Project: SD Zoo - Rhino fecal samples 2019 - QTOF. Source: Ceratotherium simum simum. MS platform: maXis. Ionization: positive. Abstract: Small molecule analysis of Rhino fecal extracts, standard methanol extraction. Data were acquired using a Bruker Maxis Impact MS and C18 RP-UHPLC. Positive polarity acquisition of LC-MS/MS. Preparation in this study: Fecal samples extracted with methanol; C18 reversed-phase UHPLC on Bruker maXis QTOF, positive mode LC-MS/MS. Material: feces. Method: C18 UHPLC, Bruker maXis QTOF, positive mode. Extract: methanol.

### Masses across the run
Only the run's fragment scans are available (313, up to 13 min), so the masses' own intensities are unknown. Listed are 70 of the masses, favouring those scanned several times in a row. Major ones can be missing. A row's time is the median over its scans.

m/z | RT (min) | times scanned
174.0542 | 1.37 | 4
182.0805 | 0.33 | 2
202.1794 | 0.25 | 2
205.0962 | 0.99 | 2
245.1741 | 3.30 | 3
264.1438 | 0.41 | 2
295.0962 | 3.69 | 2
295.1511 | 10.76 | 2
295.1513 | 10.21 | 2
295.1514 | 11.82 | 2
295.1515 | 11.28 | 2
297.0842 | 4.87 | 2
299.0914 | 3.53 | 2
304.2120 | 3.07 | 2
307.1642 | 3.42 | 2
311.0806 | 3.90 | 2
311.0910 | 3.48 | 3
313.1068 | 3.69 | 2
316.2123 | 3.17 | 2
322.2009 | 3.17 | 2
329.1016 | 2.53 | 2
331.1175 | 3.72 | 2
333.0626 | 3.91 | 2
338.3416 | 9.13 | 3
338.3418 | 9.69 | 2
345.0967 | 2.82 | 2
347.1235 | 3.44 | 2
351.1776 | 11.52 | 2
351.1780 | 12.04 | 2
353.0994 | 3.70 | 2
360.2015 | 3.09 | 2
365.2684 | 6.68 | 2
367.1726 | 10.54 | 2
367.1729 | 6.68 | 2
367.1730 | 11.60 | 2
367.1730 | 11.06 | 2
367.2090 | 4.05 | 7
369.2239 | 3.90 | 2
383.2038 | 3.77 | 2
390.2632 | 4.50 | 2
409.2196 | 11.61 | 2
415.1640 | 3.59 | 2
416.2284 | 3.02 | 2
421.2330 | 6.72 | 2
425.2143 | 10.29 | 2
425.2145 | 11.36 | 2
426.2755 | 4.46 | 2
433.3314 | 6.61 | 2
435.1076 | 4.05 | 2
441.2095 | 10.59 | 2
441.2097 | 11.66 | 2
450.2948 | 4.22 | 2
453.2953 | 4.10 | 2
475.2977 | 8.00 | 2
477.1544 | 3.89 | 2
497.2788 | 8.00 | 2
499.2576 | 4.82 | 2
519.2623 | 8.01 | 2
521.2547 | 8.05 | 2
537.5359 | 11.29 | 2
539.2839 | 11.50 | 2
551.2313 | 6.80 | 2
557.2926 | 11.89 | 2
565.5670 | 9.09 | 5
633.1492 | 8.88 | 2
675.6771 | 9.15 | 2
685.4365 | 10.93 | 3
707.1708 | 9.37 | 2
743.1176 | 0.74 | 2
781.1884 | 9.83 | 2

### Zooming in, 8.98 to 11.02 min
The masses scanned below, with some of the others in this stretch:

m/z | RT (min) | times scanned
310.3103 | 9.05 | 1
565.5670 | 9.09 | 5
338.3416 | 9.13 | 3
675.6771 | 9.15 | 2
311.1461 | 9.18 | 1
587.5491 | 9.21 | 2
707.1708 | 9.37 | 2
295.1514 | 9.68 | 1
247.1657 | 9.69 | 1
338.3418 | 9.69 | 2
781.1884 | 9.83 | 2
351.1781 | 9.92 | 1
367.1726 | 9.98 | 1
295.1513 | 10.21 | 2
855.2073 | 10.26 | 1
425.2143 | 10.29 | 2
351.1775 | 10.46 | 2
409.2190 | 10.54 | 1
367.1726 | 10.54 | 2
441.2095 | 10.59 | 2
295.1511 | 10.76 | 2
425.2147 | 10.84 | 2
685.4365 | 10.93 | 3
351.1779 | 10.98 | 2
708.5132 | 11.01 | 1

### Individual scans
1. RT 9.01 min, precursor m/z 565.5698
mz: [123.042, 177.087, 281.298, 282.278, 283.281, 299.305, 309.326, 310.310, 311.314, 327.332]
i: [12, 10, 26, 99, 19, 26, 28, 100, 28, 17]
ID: Likely N-[2-(hexadecanoylamino)ethyl]octadecanamide, CCCCCCCCCCCCCCCCCC(=O)NCCNC(=O)CCCCCCCCCCCCCCC or a close isomer (C36H72N2O2, [M+H]+).
Fragment ions: 327.332: C20H43N2O+ | 310.310: C20H40NO+ | 309.326: C20H41N2+ | 299.305: C18H39N2O+ | 282.278: C18H36NO+ | 123.042: C7H7O2+

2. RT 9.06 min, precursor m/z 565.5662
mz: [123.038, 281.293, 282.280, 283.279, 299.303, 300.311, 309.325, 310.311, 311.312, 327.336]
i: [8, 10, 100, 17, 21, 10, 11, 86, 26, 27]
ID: Composition C36H73N2O2+; not identified further. This scan alone may not settle the call.

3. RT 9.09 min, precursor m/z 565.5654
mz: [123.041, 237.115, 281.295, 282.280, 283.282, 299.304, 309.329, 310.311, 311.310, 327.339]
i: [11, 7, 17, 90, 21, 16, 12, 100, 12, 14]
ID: Composition C36H73N2O2+; not identified further. This scan alone may not settle the call.

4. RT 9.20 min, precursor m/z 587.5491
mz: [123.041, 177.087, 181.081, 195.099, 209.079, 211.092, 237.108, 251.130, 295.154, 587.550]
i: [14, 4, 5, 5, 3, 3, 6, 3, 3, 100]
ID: Ion formula probably C36H72N2NaO2+. This ion alone may not settle the call.

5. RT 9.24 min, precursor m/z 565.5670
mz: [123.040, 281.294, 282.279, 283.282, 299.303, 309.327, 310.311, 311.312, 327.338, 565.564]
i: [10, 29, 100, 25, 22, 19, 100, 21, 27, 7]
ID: Likely N-[2-(hexadecanoylamino)ethyl]octadecanamide, CCCCCCCCCCCCCCCCCC(=O)NCCNC(=O)CCCCCCCCCCCCCCC or a close isomer (C36H72N2O2, [M+H]+).
Fragment ions: 565.564: precursor | 310.311: C20H40NO+ | 299.303: C18H39N2O+ | 282.279: C18H36NO+ | 281.294: C18H37N2+

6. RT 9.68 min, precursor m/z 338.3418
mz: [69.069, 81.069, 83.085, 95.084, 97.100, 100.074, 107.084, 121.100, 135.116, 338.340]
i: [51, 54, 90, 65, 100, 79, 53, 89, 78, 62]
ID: Ion C22H44NO+, likely [M+H]+ of C22H43NO; structure open. Likely class: Fatty Acyls.
Fragment ions: 338.340: precursor | 135.116: C10H15+ | 121.100: C9H13+ | 107.084: C8H11+ | 100.074: C5H10NO+ | 97.100: C7H13+ | 95.084: C7H11+ | 83.085: C6H11+ | 81.069: C6H9+ | 69.069: C5H9+

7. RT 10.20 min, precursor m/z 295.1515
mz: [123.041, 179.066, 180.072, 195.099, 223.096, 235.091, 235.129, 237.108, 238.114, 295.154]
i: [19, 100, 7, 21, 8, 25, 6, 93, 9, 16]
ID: Ion formula probably C14H24NaO5+.
Chance of each structure for C14H24O5 [M+Na]+: 1,2-bis[(4S)-2,2-dimethyl-1,3-dioxolan-4-yl]but-3-en-2-ol, C=CC(O)(CC1COC(C)(C)O1)C1COC(C)(C)O1: 0.16 | something else: 0.84
Fragment ions: 235.129: C12H20NaO3+ loss of C2H4O2 | 235.091: C11H16NaO4+ loss of C3H8O | 179.066: C8H12NaO3+ loss of C6H12O2 | 123.041: C5H8NaO2+ loss of C9H16O3

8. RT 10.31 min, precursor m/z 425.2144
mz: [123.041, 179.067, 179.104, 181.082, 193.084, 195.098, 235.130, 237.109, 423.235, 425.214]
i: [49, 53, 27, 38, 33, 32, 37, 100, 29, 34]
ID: Ion C20H34NaO8+, likely [M+Na]+ of C20H34O8; structure open.
Fragment ions: 425.214: precursor | 193.084: C11H13O3+ | 181.082: C8H14NaO3+ | 123.041: C5H8NaO2+

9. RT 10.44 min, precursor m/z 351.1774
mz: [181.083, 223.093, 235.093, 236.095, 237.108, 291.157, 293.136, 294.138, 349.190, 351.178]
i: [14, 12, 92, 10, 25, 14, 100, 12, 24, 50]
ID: Ion C17H28NaO6+, likely [M+Na]+ of C17H28O6; structure open.
Fragment ions: 351.178: precursor | 235.093: C11H16NaO4+ loss of C6H12O2

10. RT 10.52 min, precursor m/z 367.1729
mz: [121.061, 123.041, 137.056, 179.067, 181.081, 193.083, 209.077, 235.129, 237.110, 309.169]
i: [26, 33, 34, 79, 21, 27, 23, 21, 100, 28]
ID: Ion C17H28NaO7+, likely [M+Na]+ of C17H28O7; structure open. This scan alone may not settle the call.
Fragment ions: 309.169: C17H25O5+ | 235.129: C12H20NaO3+ loss of C5H8O4 | 209.077: C9H14NaO4+ loss of C8H14O3 | 181.081: C8H14NaO3+ loss of C9H14O4 | 179.067: C8H12NaO3+ loss of C9H16O4 | 137.056: C6H10NaO2+ | 123.041: C5H8NaO2+ | 121.061: C6H10NaO+

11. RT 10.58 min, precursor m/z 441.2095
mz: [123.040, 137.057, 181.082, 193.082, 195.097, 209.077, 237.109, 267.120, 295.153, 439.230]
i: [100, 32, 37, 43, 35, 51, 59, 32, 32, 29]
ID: Ion C20H34NaO9+, likely [M+Na]+ of C20H34O9; structure open. This scan alone may not settle the call.
Fragment ions: 295.153: C16H23O5+ | 195.097: C9H16NaO3+ | 193.082: C9H14NaO3+ | 181.082: C8H14NaO3+ | 137.057: C6H10NaO2+ | 123.040: C5H8NaO2+

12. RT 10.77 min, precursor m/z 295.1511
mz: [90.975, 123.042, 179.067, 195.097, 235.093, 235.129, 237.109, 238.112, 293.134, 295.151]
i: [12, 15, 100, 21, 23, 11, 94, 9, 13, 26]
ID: Ion formula probably C14H24NaO5+.
Chance of each structure for C14H24O5 [M+Na]+: 1,2-bis[(4S)-2,2-dimethyl-1,3-dioxolan-4-yl]but-3-en-2-ol, C=CC(O)(CC1COC(C)(C)O1)C1COC(C)(C)O1: 0.16 | something else: 0.84
Fragment ions: 295.151: precursor | 235.129: C12H20NaO3+ loss of C2H4O2 | 235.093: C11H16NaO4+ loss of C3H8O | 195.097: C9H16NaO3+ loss of C5H8O2 | 179.067: C8H12NaO3+ loss of C6H12O2 | 123.042: C7H7O2+

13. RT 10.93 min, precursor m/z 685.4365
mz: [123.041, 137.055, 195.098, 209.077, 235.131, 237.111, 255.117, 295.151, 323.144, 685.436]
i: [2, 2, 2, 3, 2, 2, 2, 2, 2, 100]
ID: Composition C42H63NaO4P+; not identified further. This ion alone may not settle the call.

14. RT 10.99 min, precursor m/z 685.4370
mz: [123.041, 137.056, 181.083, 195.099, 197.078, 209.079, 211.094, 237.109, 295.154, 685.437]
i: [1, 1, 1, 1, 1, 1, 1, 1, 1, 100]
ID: Ion formula probably C42H63NaO4P+. This ion alone may not settle the call.

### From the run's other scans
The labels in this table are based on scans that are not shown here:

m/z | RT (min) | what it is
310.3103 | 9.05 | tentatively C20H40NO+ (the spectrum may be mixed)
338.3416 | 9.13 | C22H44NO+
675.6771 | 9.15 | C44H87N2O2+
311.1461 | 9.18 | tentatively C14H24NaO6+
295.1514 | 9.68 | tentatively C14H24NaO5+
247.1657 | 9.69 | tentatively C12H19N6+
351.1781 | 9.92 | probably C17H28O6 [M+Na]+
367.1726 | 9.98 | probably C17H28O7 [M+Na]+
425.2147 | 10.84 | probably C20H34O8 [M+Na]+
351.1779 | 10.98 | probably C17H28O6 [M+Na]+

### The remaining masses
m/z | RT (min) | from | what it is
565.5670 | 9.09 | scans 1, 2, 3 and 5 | likely N-[2-(hexadecanoylamino)ethyl]octadecanamide or an isomer, C36H72N2O2 [M+H]+, usually a lab contaminant
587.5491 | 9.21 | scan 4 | tentatively C36H72N2NaO2+
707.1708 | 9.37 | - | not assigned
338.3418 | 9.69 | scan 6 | probably C22H43NO [M+H]+
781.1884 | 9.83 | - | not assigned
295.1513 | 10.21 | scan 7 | tentatively C14H24NaO5+
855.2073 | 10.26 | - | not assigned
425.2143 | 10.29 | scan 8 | probably C20H34O8 [M+Na]+
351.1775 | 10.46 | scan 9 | probably C17H28O6 [M+Na]+
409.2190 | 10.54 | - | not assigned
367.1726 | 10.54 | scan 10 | probably C17H28O7 [M+Na]+
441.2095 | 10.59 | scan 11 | probably C20H34O9 [M+Na]+
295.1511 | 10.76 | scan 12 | tentatively C14H24NaO5+
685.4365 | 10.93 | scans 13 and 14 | probably C42H63NaO4P+
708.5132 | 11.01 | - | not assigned